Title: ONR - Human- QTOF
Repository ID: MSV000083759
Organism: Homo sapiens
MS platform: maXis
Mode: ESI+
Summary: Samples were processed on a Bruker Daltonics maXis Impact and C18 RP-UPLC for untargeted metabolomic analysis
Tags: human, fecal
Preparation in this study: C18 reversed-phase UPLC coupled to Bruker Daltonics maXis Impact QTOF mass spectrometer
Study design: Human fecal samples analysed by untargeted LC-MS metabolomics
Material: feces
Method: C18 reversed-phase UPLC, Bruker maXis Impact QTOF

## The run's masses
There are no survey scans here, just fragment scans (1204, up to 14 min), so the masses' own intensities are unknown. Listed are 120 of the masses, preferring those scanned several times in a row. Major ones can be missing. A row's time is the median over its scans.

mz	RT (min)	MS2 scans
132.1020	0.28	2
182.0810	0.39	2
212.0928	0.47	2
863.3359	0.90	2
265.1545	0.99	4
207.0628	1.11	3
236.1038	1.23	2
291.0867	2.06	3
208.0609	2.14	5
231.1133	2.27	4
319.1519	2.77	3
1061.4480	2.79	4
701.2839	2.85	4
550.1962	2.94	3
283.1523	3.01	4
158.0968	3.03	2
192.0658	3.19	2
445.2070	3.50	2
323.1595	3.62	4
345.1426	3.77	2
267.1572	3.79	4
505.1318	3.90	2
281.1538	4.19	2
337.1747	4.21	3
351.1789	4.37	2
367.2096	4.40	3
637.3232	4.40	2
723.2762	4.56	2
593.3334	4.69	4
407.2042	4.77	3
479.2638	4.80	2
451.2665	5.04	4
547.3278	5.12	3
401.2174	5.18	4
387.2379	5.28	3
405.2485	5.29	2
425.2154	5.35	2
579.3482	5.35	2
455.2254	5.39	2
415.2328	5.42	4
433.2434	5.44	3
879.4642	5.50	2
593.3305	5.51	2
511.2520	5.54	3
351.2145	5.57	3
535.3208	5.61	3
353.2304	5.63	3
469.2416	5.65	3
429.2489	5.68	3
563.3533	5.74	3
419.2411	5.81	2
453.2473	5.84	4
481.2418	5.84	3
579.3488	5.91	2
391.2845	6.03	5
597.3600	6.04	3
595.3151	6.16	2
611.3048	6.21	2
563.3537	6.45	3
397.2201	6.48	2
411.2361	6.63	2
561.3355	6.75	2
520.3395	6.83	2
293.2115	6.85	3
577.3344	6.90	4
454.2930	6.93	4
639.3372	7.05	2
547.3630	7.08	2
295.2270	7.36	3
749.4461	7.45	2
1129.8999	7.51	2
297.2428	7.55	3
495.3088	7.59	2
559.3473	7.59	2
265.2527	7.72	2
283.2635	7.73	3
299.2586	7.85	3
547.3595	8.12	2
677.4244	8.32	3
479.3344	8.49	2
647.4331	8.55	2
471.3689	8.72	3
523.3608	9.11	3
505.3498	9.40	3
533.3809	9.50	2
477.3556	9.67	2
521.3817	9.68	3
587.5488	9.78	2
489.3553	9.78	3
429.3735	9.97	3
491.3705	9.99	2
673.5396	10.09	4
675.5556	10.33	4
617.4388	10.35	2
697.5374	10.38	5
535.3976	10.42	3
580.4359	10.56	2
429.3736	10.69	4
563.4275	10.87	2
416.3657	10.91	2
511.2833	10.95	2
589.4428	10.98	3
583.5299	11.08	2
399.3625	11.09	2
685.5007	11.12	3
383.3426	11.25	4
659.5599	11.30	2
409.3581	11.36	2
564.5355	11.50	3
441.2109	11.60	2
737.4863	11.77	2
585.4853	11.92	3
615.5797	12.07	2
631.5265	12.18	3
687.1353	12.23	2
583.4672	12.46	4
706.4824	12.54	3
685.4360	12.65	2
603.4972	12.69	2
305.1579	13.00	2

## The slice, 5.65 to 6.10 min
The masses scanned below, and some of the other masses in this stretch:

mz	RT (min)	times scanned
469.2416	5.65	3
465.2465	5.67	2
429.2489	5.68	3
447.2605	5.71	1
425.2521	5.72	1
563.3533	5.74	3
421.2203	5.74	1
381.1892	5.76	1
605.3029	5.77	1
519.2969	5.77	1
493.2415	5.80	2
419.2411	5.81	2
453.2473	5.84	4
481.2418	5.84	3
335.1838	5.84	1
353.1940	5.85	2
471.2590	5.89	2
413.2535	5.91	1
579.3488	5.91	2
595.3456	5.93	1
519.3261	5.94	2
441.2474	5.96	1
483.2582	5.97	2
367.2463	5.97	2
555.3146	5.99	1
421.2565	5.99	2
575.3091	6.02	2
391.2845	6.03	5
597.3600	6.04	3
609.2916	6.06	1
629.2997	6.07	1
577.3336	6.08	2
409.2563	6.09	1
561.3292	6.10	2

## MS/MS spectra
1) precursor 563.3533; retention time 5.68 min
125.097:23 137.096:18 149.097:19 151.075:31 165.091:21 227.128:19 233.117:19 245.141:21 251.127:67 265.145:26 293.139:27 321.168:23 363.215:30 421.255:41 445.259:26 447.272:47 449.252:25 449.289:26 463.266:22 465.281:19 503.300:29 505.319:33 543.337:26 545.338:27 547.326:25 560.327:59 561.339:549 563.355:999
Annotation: Tentative composition C30H52NaO8+. This scan alone may not settle the call.

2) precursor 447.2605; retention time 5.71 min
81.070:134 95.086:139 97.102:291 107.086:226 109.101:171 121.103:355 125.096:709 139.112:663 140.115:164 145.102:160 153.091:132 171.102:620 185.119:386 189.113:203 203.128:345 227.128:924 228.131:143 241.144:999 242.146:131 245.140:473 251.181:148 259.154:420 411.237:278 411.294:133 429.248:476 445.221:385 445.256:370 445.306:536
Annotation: Tentative composition C22H39O9+.
Assigned peaks: 81.070 C6H9+; 95.086 C7H11+; 97.102 C7H13+; 107.086 C8H11+; 109.101 C8H13+; 125.096 C8H13O+; 139.112 C9H15O+; 145.102 C11H13+; 153.091 C9H13O2+; 171.102 C9H15O3+; 189.113 C9H17O4+; 203.128 C10H19O4+; 227.128 C12H19O4+; 241.144 C13H21O4+; 245.140 C12H21O5+; 251.181 C19H23+; 259.154 C13H23O5+ (C9H16O4 lost); 411.237 C22H35O7+ (2 H2O lost); 429.248 C22H37O8+ (H2O lost)

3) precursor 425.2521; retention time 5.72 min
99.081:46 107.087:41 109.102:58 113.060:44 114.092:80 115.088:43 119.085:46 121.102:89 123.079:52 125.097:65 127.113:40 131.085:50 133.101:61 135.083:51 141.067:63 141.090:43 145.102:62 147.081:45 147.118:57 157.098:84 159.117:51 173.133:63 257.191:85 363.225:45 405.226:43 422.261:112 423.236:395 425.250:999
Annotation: Tentative composition C21H38NaO7+. Another ion of the same compound would help confirm this.
Assigned peaks: 99.081 C6H11O+; 109.102 C8H13+; 113.060 C6H9O2+; 119.085 C9H11+; 121.102 C9H13+; 123.079 C6H12NaO+; 125.097 C8H13O+; 127.113 C8H15O+; 133.101 C10H13+; 145.102 C11H13+; 147.081 C10H11O+; 147.118 C11H15+; 159.117 C12H15+; 173.133 C13H17+; 257.191 C18H25O+; 425.250 C21H38NaO7+ precursor

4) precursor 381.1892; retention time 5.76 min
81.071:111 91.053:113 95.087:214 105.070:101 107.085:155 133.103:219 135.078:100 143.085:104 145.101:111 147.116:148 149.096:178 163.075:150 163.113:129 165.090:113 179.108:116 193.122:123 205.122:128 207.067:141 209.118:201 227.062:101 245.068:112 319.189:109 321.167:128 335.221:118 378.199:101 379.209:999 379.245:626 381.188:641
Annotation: Neutral losses: C2H4O2 to 321.167. Fragments with one fitting formula: 149.096 C10H13O+, 147.116 C11H15+, 145.101 C11H13+, 143.085 C11H11+, 107.085 C8H11+, 105.070 C8H9+, 81.071 C6H9+.

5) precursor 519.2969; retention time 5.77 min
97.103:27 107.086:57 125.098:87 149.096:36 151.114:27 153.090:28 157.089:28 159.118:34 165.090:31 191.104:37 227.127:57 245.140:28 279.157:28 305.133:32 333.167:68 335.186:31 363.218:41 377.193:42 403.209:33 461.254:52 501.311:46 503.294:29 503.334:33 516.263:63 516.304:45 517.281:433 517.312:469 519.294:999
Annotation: Fragments with one fitting formula: 159.118 C12H15+, 107.086 C8H11+.

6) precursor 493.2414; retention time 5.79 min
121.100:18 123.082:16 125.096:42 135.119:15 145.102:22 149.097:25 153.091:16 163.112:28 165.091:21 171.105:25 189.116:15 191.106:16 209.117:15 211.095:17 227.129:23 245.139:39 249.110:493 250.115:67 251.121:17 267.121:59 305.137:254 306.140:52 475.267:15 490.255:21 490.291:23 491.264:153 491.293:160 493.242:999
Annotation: C24H38NaO9+; most likely C24H38O9 as [M+Na]+. No structure assigned. This scan alone may not settle the call.
Assigned peaks: 125.096 C8H13O+; 145.102 C11H13+; 149.097 C10H13O+; 163.112 C11H15O+; 165.091 C10H13O2+; 227.129 C12H19O4+; 245.139 C12H21O5+; 249.110 C12H18NaO4+; 267.121 C12H20NaO5+; 305.137 C15H22NaO5+ (C9H16O4 lost); 493.242 C24H38NaO9+ precursor

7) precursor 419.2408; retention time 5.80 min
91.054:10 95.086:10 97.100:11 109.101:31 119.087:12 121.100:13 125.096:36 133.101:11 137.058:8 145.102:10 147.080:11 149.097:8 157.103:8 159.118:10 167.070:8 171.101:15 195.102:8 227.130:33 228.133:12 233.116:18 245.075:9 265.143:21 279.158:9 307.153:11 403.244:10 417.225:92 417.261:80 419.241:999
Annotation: Fragments with one fitting formula: 149.097 C10H13O+, 145.102 C11H13+, 133.101 C10H13+, 125.096 C8H13O+, 119.087 C9H11+, 95.086 C7H11+, 91.054 C7H7+.

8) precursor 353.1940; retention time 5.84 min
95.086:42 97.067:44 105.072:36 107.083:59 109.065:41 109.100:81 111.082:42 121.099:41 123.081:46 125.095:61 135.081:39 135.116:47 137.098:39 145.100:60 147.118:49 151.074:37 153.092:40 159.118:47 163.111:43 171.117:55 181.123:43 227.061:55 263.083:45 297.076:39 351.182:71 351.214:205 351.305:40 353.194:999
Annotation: Tentative composition C17H30NaO6+. Another ion of the same compound would help confirm this.

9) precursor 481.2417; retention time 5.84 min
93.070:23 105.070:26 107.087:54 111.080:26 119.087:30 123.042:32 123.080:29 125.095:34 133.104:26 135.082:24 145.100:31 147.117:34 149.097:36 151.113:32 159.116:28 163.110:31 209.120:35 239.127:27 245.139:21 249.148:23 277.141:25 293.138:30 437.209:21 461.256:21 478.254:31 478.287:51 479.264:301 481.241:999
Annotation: Tentative composition C23H38NaO9+. Another ion of the same compound would help confirm this.

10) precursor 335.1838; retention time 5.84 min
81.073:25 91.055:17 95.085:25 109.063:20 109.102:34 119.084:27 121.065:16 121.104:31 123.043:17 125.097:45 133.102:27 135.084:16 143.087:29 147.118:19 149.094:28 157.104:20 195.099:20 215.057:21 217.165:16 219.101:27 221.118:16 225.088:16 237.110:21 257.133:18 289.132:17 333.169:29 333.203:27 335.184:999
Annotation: Tentative composition C17H28NaO5+.

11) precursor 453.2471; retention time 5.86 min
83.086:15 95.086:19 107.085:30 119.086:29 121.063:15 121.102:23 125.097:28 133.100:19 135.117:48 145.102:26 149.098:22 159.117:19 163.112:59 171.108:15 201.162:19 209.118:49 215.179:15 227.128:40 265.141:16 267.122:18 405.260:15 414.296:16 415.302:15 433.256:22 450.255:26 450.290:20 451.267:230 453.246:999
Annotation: Appears at about the same time as scan 6, and the two masses fit one molecule, C24H38O9, as [M+Na]+ there and [M+H-H2O]+ here. Going by this scan only: Fragments with one fitting formula: 159.117 C12H15+, 145.102 C11H13+, 135.117 C10H15+, 125.097 C8H13O+, 121.102 C9H13+, 119.086 C9H11+, 107.085 C8H11+, 95.086 C7H11+, 83.086 C6H11+.

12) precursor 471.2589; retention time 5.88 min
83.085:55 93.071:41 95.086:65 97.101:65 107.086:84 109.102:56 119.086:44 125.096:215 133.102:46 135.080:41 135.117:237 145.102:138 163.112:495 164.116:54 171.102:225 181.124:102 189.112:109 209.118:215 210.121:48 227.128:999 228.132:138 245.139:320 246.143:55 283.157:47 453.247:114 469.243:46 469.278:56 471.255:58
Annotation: C24H39O9+; most likely C24H38O9 as [M+H]+. No structure assigned.
Assigned peaks: 83.085 C6H11+; 95.086 C7H11+; 97.101 C7H13+; 107.086 C8H11+; 109.102 C8H13+; 119.086 C9H11+; 125.096 C8H13O+; 133.102 C10H13+; 135.117 C10H15+; 145.102 C11H13+; 163.112 C11H15O+; 171.102 C9H15O3+; 189.112 C9H17O4+; 209.118 C12H17O3+; 227.128 C12H19O4+; 245.139 C12H21O5+; 471.255 C24H39O9+ precursor

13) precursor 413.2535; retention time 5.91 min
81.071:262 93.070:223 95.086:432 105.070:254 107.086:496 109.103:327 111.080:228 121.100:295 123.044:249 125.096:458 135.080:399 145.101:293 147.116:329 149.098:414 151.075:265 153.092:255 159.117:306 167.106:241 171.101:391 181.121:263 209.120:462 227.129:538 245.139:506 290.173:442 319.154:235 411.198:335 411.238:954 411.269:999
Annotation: Tentative composition C22H37O7+.
Assigned peaks: 81.071 C6H9+; 93.070 C7H9+; 95.086 C7H11+; 105.070 C8H9+; 107.086 C8H11+; 111.080 C7H11O+; 123.044 C7H7O2+; 125.096 C8H13O+; 145.101 C11H13+; 147.116 C11H15+; 151.075 C9H11O2+; 153.092 C9H13O2+; 159.117 C12H15+; 167.106 C10H15O2+; 171.101 C9H15O3+; 227.129 C12H19O4+ (C10H18O3 lost); 245.139 C12H21O5+ (C10H16O2 lost)

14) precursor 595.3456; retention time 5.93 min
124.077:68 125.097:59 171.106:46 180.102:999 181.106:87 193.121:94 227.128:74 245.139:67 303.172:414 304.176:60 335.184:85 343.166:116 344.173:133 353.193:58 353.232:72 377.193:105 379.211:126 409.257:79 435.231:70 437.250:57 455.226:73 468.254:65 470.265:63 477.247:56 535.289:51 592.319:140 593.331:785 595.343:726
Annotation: Fragments with one fitting formula: 125.097 C8H13O+, 124.077 C7H10NO+.

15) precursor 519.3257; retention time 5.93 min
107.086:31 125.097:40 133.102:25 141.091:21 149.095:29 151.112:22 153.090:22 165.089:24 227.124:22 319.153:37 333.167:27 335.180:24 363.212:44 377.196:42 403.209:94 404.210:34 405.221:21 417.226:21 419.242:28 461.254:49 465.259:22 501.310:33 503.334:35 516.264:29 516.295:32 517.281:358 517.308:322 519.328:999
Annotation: Fragments with one fitting formula: 133.102 C10H13+, 125.097 C8H13O+, 107.086 C8H11+.

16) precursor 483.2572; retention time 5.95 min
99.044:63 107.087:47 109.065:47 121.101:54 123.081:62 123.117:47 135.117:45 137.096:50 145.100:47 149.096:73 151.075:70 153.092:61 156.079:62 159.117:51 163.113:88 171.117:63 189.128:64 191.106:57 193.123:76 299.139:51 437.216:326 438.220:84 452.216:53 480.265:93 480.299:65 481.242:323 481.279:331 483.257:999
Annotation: Neutral losses: CH5N to 452.216, C2H6O to 437.216. Fragments with one fitting formula: 171.117 C13H15+, 163.113 C11H15O+, 159.117 C12H15+, 153.092 C9H13O2+, 149.096 C10H13O+, 137.096 C9H13O+, 135.117 C10H15+, 123.117 C9H15+, 123.081 C8H11O+, 121.101 C9H13+.

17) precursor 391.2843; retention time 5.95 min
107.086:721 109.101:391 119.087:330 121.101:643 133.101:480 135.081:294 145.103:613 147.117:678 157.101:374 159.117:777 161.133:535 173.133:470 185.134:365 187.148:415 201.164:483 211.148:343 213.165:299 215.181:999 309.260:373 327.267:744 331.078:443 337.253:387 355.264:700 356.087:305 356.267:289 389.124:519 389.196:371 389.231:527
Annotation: Composition C24H39O4+; not identified further.
Assigned peaks: 107.086 C8H11+; 109.101 C8H13+; 121.101 C9H13+; 133.101 C10H13+; 135.081 C9H11O+; 147.117 C11H15+; 157.101 C12H13+; 159.117 C12H15+; 161.133 C12H17+; 173.133 C13H17+; 185.134 C14H17+; 187.148 C14H19+; 201.164 C15H21+ (C9H18O4 lost); 211.148 C16H19+; 213.165 C16H21+ (C8H18O4 lost); 309.260 C23H33+; 337.253 C24H33O+ (3 H2O lost); 355.264 C24H35O2+ (2 H2O lost)

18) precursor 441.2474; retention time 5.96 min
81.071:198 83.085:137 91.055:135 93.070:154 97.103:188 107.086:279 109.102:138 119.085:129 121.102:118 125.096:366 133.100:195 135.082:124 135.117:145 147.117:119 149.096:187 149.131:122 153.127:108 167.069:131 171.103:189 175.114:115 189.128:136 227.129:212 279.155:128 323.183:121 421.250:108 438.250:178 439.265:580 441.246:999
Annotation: Fragments with one fitting formula: 147.117 C11H15+, 135.117 C10H15+, 125.096 C8H13O+, 121.102 C9H13+, 109.102 C8H13+, 107.086 C8H11+, 93.070 C7H9+, 91.055 C7H7+, 83.085 C6H11+.

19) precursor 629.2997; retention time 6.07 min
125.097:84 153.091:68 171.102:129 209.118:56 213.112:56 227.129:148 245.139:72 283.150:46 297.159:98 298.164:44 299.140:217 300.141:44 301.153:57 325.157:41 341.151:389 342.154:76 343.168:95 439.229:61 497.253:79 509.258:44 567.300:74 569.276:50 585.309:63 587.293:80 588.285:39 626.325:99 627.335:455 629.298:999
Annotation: Neutral losses: CO2 to 585.309. Fragments with one fitting formula: 125.097 C8H13O+.

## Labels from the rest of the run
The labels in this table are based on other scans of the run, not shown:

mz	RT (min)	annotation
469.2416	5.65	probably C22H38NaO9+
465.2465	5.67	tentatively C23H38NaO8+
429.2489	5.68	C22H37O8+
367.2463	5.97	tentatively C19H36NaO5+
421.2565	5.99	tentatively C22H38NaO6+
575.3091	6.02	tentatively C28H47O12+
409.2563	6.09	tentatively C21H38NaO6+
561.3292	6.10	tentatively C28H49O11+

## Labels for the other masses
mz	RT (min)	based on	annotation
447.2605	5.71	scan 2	tentatively C22H39O9+
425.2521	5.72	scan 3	tentatively C21H38NaO7+
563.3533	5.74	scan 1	tentatively C30H52NaO8+
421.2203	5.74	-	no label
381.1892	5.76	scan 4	no label
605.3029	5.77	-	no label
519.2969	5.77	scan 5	no label
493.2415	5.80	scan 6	probably C24H38O9 [M+Na]+
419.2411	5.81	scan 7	no label
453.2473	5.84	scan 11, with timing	probably [M+H-H2O]+ of the molecule that gives 471.2590 (C24H38O9)
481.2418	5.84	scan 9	tentatively C23H38NaO9+
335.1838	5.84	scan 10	tentatively C17H28NaO5+
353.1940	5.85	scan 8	tentatively C17H30NaO6+
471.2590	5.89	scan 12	probably C24H38O9 [M+H]+
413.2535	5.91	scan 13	tentatively C22H37O7+
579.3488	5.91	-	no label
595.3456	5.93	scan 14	no label
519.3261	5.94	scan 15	no label
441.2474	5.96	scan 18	no label
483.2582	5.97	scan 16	no label
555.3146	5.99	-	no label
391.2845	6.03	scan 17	C24H39O4+
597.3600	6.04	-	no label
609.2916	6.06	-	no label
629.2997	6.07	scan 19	no label
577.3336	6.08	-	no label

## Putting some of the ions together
- At 5.89 min, 2 masses probably come from one molecule, C24H38O9: 471.2590 [M+H]+ and 453.2473 [M+H-H2O]+.